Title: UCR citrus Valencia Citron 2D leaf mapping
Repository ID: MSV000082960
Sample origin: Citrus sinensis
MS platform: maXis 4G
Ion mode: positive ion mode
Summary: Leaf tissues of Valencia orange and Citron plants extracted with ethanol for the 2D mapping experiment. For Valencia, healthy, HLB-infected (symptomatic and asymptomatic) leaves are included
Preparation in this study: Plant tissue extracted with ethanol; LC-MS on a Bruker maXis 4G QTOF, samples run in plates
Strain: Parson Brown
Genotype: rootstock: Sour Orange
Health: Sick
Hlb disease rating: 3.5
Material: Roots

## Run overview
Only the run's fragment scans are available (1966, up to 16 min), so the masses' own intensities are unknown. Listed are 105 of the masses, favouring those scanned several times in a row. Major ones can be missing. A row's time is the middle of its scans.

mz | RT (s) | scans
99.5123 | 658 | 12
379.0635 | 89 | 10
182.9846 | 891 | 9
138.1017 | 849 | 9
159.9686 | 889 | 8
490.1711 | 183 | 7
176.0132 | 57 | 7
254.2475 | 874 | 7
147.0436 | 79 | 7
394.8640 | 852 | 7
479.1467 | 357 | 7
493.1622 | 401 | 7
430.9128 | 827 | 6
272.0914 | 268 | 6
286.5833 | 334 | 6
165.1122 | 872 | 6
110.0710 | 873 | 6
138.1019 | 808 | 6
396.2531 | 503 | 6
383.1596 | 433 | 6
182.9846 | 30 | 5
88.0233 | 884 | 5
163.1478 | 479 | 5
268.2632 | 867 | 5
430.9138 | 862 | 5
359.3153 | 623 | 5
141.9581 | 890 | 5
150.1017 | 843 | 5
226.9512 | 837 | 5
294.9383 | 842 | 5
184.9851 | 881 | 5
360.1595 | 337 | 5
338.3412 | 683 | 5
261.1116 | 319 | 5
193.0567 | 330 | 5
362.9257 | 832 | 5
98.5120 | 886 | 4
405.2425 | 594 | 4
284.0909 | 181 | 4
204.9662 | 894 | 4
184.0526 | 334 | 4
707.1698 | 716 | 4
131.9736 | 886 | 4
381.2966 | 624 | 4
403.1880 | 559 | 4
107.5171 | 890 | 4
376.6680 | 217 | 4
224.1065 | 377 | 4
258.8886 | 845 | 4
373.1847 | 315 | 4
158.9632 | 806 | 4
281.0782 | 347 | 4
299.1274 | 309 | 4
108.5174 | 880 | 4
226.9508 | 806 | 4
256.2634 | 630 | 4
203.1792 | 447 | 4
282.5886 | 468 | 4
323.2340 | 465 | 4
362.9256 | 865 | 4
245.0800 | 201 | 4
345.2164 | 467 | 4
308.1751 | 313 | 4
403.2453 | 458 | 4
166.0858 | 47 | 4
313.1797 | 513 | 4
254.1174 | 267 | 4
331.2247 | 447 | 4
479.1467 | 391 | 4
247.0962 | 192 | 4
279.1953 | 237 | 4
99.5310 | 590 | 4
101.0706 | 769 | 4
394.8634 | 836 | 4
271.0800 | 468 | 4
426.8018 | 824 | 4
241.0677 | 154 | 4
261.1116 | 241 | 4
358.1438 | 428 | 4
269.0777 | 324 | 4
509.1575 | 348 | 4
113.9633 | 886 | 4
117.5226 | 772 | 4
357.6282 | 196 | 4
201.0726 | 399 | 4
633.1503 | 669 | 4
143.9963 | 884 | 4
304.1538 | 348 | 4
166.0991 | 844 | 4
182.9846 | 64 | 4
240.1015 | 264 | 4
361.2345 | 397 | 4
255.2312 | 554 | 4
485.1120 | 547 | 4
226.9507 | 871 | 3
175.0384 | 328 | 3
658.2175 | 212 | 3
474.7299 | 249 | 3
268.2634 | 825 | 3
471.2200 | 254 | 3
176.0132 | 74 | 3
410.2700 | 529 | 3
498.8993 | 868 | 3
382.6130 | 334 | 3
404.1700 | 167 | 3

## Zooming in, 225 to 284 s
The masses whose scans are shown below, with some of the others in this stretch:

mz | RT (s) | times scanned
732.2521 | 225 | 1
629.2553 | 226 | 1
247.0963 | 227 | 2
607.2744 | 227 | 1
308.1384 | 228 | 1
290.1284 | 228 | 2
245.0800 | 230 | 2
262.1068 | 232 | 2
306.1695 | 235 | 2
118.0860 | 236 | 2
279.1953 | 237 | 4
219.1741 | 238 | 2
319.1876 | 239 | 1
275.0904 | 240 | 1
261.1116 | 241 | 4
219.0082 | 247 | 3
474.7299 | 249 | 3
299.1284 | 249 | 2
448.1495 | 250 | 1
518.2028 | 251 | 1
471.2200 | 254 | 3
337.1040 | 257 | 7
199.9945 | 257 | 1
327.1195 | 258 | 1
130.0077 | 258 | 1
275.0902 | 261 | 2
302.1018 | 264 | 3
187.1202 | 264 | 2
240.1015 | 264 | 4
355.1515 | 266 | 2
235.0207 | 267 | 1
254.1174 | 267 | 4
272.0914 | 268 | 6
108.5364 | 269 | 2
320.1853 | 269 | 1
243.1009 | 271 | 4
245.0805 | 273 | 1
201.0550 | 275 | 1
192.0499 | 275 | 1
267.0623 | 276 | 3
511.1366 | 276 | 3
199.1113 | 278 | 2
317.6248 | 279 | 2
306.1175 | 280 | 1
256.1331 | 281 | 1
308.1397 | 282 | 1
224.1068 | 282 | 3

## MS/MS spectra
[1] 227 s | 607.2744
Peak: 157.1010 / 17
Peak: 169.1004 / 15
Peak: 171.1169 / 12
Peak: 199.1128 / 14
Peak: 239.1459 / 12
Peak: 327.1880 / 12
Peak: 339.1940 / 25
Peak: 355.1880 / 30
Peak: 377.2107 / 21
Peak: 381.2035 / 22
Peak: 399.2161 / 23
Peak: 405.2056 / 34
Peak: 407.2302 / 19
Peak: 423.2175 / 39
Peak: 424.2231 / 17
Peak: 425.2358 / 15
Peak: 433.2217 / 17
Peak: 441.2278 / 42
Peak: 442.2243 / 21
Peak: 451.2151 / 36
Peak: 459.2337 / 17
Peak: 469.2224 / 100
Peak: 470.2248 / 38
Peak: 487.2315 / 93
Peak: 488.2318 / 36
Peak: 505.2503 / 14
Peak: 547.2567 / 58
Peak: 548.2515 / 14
Ion C31H43O12+, likely [M+H]+ of C31H42O12; structure open.
Annotated peaks: m/z 157.1010 C12H13+; m/z 169.1004 C13H13+; m/z 171.1169 C13H15+; m/z 199.1128 C14H15O+; m/z 339.1940 C22H27O3+; m/z 355.1880 C22H27O4+; m/z 377.2107 C25H29O3+; m/z 381.2035 C24H29O4+; m/z 399.2161 C24H31O5+; m/z 407.2302 C19H35O9+; m/z 423.2175 C26H31O5+; m/z 433.2217 C24H33O7+; m/z 441.2278 C26H33O6+; m/z 451.2151 C20H35O11+; m/z 459.2337 C26H35O7+; m/z 469.2224 C27H33O7+; m/z 487.2315 C27H35O8+; m/z 547.2567 C29H39O10+ (C2H4O2 lost)

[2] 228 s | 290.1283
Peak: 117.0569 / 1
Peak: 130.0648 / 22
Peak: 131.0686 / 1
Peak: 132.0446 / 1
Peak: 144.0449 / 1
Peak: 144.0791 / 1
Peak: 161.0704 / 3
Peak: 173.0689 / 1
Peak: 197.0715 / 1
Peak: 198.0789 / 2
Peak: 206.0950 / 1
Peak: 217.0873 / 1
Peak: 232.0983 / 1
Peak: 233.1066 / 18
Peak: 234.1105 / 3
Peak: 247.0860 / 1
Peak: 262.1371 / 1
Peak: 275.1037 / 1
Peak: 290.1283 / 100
Ion C18H16N3O+, likely [M+H]+ of C18H15N3O; structure open.
Annotated peaks: m/z 130.0648 C9H8N+; m/z 132.0446 C8H6NO+; m/z 161.0704 C9H9N2O+; m/z 206.0950 C15H12N+ (C3H4N2O lost); m/z 233.1066 C16H13N2+ (C2H3NO lost); m/z 247.0860 C16H11N2O+ (C2H5N lost); m/z 290.1283 C18H16N3O+ (precursor)

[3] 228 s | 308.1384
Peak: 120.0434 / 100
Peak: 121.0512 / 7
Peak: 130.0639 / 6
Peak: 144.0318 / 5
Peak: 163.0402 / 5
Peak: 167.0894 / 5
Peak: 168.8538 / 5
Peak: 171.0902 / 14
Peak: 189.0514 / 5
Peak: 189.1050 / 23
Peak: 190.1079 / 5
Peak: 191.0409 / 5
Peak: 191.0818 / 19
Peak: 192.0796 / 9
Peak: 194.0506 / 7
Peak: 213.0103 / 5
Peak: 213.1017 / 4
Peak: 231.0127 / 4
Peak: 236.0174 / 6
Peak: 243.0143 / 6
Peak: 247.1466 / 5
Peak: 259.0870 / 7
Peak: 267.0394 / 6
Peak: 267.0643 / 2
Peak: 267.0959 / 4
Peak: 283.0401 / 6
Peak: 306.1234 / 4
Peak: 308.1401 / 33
Ion C18H18N3O2+, likely [M+H]+ of C18H17N3O2; structure open.
Annotated peaks: m/z 120.0434 C7H6NO+; m/z 130.0639 C9H8N+; m/z 171.0902 C11H11N2+; m/z 191.0818 C10H11N2O2+; m/z 192.0796 C14H10N+; m/z 259.0870 C17H11N2O+; m/z 308.1401 C18H18N3O2+ (precursor)

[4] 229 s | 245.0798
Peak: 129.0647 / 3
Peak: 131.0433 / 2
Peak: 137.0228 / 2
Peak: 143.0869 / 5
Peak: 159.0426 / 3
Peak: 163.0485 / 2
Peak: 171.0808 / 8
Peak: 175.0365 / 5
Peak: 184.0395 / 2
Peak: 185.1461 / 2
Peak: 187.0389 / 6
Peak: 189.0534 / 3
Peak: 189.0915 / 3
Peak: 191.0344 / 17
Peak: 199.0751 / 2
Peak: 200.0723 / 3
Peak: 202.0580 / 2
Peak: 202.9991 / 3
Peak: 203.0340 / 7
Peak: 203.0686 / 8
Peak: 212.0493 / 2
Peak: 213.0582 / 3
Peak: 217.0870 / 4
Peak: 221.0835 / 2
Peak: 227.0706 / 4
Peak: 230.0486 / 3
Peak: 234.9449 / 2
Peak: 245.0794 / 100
Ion formula probably C14H13O4+.
Annotated peaks: m/z 137.0228 C7H5O3+; m/z 159.0426 C10H7O2+ (C4H6O2 lost); m/z 171.0808 C12H11O+ (C2H2O3 lost); m/z 187.0389 C11H7O3+ (C3H6O lost); m/z 189.0534 C11H9O3+ (C3H4O lost); m/z 189.0915 C12H13O2+ (C2O2 lost); m/z 191.0344 C10H7O4+ (C4H6 lost); m/z 199.0751 C13H11O2+ (CH2O2 lost); m/z 203.0340 C11H7O4+ (C3H6 lost); m/z 203.0686 C12H11O3+ (C2H2O lost); m/z 217.0870 C13H13O3+ (CO lost); m/z 227.0706 C14H11O3+ (H2O lost); m/z 245.0794 C14H13O4+ (precursor)

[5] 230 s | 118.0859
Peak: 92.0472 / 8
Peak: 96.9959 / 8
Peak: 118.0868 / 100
Ion formula probably C5H12NO2+. This scan alone may not settle the call.

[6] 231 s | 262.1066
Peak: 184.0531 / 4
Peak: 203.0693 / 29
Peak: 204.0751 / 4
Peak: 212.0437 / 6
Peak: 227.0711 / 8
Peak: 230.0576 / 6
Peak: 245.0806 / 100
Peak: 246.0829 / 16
The ion is C14H16NO4+.
Annotated peaks: m/z 203.0693 C12H11O3+ (C2H5NO lost); m/z 227.0711 C14H11O3+ (H2O + NH3 lost); m/z 245.0806 C14H13O4+ (NH3 lost)

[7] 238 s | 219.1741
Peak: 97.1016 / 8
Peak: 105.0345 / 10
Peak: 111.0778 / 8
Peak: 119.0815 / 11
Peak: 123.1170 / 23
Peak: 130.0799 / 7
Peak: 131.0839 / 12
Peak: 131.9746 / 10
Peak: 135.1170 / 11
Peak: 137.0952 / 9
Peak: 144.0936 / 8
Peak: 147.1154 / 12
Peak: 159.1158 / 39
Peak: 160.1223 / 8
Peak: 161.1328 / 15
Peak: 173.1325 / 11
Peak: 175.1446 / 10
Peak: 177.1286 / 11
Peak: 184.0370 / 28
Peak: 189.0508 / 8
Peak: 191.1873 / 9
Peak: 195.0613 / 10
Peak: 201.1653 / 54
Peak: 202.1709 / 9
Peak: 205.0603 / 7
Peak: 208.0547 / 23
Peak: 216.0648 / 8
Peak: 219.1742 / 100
The ion is C15H23O+.
Annotated peaks: m/z 97.1016 C7H13+; m/z 105.0345 C7H5O+; m/z 123.1170 C9H15+ (C6H8O lost); m/z 131.0839 C10H11+ (C5H12O lost); m/z 135.1170 C10H15+ (C5H8O lost); m/z 137.0952 C9H13O+ (C6H10 lost); m/z 147.1154 C11H15+ (C4H8O lost); m/z 159.1158 C12H15+ (C3H8O lost); m/z 161.1328 C12H17+ (C3H6O lost); m/z 173.1325 C13H17+ (C2H6O lost); m/z 177.1286 C12H17O+ (C3H6 lost); m/z 201.1653 C15H21+ (H2O lost); m/z 219.1742 C15H23O+ (precursor)

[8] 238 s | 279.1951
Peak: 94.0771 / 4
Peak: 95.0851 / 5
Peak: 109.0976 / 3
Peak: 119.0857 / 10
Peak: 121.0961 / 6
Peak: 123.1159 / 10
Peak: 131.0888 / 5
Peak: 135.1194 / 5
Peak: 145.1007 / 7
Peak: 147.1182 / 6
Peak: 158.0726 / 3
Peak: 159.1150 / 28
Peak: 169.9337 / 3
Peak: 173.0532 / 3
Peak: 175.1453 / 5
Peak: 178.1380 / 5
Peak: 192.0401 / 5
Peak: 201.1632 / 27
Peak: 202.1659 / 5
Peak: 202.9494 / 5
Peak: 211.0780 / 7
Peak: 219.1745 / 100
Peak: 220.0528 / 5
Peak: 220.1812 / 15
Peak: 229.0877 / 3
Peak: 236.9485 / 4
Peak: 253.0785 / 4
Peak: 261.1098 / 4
The ion is C17H27O3+.
Annotated peaks: m/z 95.0851 C7H11+; m/z 119.0857 C9H11+; m/z 123.1159 C9H15+; m/z 145.1007 C11H13+; m/z 147.1182 C11H15+; m/z 201.1632 C15H21+ (C2H6O3 lost); m/z 219.1745 C15H23O+ (C2H4O2 lost)

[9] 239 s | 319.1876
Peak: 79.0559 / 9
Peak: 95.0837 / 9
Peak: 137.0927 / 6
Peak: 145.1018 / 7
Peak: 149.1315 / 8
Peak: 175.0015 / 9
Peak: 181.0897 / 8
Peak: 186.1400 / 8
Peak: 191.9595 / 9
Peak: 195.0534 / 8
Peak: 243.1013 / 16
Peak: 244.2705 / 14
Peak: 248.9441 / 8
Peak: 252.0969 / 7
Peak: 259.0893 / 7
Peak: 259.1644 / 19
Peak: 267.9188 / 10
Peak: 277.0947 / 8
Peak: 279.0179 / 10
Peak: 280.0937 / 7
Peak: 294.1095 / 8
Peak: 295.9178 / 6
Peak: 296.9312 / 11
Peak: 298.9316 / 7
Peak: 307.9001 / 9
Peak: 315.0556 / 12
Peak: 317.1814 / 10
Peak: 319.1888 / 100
Neutral losses: C2H4O2 to 259.1644.

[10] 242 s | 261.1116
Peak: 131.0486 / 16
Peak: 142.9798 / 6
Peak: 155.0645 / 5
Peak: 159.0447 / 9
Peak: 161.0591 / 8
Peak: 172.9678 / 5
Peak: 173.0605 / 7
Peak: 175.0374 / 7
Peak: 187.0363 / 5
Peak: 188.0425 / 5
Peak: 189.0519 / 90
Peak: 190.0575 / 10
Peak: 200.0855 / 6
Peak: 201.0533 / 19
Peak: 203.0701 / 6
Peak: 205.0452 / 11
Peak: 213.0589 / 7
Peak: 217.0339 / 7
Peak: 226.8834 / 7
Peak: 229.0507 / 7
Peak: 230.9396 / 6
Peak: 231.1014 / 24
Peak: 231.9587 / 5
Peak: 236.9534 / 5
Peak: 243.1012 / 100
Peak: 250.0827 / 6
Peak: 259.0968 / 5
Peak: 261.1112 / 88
Ion C15H17O4+, likely [M+H]+ of C15H16O4; structure open. Class: Coumarins and derivatives.
Annotated peaks: m/z 131.0486 C9H7O+; m/z 159.0447 C10H7O2+; m/z 161.0591 C10H9O2+; m/z 173.0605 C11H9O2+ (C4H8O2 lost); m/z 175.0374 C10H7O3+ (C5H10O lost); m/z 201.0533 C12H9O3+ (C3H8O lost); m/z 203.0701 C12H11O3+ (C3H6O lost); m/z 231.1014 C14H15O3+ (CH2O lost); m/z 243.1012 C15H15O3+ (H2O lost); m/z 261.1112 C15H17O4+ (precursor)

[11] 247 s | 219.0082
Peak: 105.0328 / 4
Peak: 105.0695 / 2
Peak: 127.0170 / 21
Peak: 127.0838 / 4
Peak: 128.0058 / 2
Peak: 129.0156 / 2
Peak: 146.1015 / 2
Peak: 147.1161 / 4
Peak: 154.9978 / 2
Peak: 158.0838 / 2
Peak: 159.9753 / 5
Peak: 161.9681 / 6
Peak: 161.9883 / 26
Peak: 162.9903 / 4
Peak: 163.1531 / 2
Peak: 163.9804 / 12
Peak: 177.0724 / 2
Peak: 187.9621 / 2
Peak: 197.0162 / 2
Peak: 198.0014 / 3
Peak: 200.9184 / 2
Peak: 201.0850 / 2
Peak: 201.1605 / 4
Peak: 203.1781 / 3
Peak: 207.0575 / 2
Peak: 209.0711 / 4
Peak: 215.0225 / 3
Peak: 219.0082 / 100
Likely CNC(=O)Nc1ccc(Cl)c(Cl)c1 (C8H8Cl2N2O, [M+H]+).
Annotated peaks: m/z 105.0328 C7H5O+; m/z 105.0695 C8H9+; m/z 161.9883 C6H6Cl2N+ (C2H3NO lost); m/z 219.0082 C8H9Cl2N2O+ (precursor)
Chance of each structure for C8H8Cl2N2O [M+H]+: CNC(=O)Nc1ccc(Cl)c(Cl)c1 79%; 2-amino-N-(3,4-dichlorophenyl)acetamide, NCC(=O)Nc1ccc(Cl)c(Cl)c1 4%; other 17%

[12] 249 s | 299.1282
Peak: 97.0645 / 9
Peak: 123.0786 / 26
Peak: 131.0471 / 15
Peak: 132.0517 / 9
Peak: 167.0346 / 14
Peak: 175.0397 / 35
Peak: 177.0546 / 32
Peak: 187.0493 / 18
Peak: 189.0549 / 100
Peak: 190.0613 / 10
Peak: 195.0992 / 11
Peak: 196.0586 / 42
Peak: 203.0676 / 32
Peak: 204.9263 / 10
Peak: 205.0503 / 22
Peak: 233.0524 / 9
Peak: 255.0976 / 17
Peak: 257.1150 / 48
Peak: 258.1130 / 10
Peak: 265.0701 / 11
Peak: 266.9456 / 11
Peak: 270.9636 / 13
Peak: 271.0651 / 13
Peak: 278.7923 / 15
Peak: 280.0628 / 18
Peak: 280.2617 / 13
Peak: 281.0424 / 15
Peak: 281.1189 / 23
Ion formula probably C18H19O4+.
Annotated peaks: m/z 97.0645 C6H9O+; m/z 167.0346 C8H7O4+; m/z 175.0397 C10H7O3+; m/z 177.0546 C10H9O3+; m/z 189.0549 C11H9O3+; m/z 205.0503 C11H9O4+ (C7H10 lost); m/z 257.1150 C16H17O3+ (C2H2O lost); m/z 281.1189 C18H17O3+ (H2O lost)

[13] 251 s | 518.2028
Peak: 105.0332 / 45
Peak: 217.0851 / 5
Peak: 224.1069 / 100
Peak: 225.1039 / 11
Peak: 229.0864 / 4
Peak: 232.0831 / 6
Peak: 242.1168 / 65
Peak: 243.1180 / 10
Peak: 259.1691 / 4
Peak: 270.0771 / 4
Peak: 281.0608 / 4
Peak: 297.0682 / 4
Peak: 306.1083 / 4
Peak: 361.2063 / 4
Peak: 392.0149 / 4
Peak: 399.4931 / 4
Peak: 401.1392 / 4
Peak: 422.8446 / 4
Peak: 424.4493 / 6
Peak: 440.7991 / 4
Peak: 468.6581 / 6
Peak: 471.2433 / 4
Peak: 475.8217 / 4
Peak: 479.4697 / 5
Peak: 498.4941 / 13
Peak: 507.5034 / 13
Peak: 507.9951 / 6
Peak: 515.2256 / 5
Ranked ion formulas (unconfirmed): C26H32NO10+, score 0.36.

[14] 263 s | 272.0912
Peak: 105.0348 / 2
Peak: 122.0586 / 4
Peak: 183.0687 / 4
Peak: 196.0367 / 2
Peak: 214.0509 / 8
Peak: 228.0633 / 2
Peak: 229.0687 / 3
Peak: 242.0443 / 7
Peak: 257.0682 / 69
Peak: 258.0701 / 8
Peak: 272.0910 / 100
Ion C15H14NO4+, likely [M+H]+ of C15H13NO4; structure open.
Annotated peaks: m/z 122.0586 C7H8NO+; m/z 214.0509 C12H8NO3+ (C3H6O lost); m/z 242.0443 C13H8NO4+ (C2H6 lost); m/z 272.0910 C15H14NO4+ (precursor)

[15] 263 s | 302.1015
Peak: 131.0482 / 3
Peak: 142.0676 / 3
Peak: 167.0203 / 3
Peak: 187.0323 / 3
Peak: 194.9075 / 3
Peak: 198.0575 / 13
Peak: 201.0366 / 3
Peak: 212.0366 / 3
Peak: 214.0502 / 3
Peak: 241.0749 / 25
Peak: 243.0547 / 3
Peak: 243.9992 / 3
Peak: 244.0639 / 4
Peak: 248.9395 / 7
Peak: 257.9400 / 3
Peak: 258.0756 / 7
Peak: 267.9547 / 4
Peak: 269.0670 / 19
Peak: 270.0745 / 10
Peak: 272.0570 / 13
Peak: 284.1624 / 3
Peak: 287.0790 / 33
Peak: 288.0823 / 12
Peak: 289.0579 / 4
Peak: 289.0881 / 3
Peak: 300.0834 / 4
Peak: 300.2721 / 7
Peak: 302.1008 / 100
The ion is C16H16NO5+. Class: Quinolines and derivatives.
Annotated peaks: m/z 131.0482 C9H7O+; m/z 214.0502 C12H8NO3+ (C4H8O2 lost); m/z 258.0756 C14H12NO4+ (C2H4O lost); m/z 270.0745 C15H12NO4+ (CH4O lost); m/z 272.0570 C14H10NO5+ (C2H6 lost); m/z 302.1008 C16H16NO5+ (precursor)
Chance of each structure for C16H15NO5 [M+H]+: Citrusinine I, COc1cc(O)c2c(=O)c3cccc(O)c3n(C)c2c1OC 10%; 1,5-dihydroxy-2,3-dimethoxy-10-methyl-9-acridone, COc1cc2c(c(O)c1OC)c(=O)c1cccc(O)c1n2C 6%; 3-hydroxy-1,5,6-trimethoxy-10H-acridin-9-one, COc1ccc2c(=O)c3c(OC)cc(O)cc3[nH]c2c1OC 5%; other 79%

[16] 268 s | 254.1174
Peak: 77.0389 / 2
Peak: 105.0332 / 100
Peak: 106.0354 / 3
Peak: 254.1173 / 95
The ion is C16H16NO2+.
Annotated peaks: m/z 105.0332 C7H5O+; m/z 254.1173 C16H16NO2+ (precursor)

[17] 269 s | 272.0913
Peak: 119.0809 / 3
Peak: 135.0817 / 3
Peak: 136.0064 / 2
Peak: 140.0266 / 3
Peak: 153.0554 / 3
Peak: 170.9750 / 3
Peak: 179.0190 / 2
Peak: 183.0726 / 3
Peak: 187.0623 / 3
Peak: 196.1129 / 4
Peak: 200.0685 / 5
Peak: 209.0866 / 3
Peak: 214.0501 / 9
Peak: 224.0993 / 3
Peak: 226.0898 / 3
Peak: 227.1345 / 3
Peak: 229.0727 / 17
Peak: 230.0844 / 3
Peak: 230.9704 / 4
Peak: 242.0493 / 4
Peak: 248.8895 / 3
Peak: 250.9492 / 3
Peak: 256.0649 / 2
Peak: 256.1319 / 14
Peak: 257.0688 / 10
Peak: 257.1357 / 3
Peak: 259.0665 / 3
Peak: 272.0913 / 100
Ion C15H14NO4+, likely [M+H]+ of C15H13NO4; structure open.

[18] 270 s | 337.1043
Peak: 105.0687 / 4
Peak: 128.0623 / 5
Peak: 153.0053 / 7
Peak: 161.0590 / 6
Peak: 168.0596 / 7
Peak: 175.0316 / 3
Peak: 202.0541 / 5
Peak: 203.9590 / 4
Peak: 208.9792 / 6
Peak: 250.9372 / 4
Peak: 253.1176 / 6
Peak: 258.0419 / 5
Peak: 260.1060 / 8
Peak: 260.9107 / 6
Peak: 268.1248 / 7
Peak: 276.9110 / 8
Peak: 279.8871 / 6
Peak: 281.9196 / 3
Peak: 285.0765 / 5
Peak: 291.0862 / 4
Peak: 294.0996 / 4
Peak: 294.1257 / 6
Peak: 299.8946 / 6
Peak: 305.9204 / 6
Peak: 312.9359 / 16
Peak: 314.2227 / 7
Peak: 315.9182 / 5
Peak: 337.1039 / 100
Ion formula probably C18H18NaO5+. This ion alone may not settle the call.

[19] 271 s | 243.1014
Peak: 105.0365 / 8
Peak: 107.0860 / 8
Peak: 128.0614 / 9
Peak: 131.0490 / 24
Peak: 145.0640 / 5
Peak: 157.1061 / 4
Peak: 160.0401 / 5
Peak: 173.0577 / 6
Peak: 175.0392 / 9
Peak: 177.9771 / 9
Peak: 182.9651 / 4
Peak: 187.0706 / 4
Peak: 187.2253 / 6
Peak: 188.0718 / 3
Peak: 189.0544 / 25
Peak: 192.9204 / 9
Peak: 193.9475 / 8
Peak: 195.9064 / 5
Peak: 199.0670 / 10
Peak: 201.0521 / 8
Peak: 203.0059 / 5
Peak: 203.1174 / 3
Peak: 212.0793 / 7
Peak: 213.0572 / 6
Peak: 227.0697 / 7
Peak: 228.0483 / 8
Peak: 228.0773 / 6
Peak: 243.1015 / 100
Ion C15H15O3+, likely [M+H]+ of C15H14O3; structure open.

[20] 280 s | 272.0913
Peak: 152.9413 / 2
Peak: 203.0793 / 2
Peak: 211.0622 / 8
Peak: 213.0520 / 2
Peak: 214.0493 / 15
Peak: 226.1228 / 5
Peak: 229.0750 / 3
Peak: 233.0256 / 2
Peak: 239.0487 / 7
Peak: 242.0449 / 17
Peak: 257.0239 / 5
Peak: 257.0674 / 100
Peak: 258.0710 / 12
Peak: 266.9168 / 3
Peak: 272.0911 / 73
Ion formula probably C15H14NO4+. This scan alone may not settle the call.
Annotated peaks: m/z 214.0493 C12H8NO3+ (C3H6O lost); m/z 242.0449 C13H8NO4+ (C2H6 lost); m/z 272.0911 C15H14NO4+ (precursor)

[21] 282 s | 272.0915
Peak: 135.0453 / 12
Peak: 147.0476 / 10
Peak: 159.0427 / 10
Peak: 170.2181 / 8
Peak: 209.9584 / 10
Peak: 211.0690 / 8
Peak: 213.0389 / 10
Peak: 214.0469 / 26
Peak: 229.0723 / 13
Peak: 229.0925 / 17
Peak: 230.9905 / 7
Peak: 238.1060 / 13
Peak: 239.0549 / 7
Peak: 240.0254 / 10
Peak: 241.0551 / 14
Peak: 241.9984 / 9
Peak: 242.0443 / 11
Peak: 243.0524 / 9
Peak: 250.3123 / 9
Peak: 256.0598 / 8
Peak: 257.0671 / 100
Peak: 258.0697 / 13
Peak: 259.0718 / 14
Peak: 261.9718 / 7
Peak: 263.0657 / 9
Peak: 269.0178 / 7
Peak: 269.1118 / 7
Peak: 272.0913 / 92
Ion C15H14NO4+, likely [M+H]+ of C15H13NO4; structure open. This scan alone may not settle the call.
Annotated peaks: m/z 135.0453 C8H7O2+; m/z 159.0427 C10H7O2+; m/z 242.0443 C13H8NO4+ (C2H6 lost); m/z 256.0598 C14H10NO4+ (CH4 lost); m/z 272.0913 C15H14NO4+ (precursor)

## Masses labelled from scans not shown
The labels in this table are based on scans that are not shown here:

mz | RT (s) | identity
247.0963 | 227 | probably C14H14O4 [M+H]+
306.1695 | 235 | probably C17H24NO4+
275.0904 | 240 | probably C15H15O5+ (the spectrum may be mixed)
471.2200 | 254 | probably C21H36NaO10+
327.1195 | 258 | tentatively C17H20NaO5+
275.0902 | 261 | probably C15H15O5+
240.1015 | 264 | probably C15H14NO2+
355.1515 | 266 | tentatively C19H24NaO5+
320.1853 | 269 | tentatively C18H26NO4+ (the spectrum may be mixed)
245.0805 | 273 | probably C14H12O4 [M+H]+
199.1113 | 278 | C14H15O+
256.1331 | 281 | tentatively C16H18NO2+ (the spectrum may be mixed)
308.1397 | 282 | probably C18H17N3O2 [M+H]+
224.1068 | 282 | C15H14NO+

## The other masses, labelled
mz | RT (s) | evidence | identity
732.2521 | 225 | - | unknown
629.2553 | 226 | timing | probably [M+Na]+ of the molecule that gives 607.2744 (C31H42O12)
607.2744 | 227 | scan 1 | probably C31H42O12 [M+H]+
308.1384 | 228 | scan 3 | probably C18H17N3O2 [M+H]+
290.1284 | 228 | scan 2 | probably C18H15N3O [M+H]+
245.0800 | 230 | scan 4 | tentatively C14H13O4+
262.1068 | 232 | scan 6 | C14H16NO4+
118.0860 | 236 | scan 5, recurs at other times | tentatively C5H12NO2+ (perhaps background, or a peak's tail)
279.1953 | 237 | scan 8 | C17H27O3+
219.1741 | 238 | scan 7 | C15H23O+
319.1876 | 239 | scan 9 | unknown
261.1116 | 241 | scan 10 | probably C15H16O4 [M+H]+
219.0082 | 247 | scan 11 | likely CNC(=O)Nc1ccc(Cl)c(Cl)c1, C8H8Cl2N2O [M+H]+
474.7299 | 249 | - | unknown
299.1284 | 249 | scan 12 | tentatively C18H19O4+
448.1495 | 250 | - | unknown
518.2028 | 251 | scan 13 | unknown
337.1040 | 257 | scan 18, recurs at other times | tentatively C18H18NaO5+ (perhaps background, or a peak's tail)
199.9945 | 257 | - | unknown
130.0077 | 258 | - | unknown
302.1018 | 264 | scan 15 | C16H16NO5+
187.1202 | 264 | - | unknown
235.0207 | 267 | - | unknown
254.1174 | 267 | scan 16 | C16H16NO2+
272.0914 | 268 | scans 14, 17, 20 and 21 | probably C15H13NO4 [M+H]+
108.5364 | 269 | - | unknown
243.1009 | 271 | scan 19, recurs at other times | probably C15H14O3 [M+H]+ (perhaps background, or a peak's tail)
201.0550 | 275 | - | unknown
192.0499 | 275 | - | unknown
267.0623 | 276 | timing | probably [M+Na]+ of the molecule that gives 245.0805 (C14H12O4)
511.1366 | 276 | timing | probably [2M+Na]+ of the molecule that gives 245.0805 (C14H12O4)
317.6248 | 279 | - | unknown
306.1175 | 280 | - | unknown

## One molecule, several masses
- At 227 s, 2 masses probably come from one molecule, C31H42O12: 607.2744 [M+H]+ and 629.2553 [M+Na]+.
- At 273 s, 3 masses probably come from one molecule, C14H12O4: 245.0805 [M+H]+, 267.0623 [M+Na]+ and 511.1366 [2M+Na]+.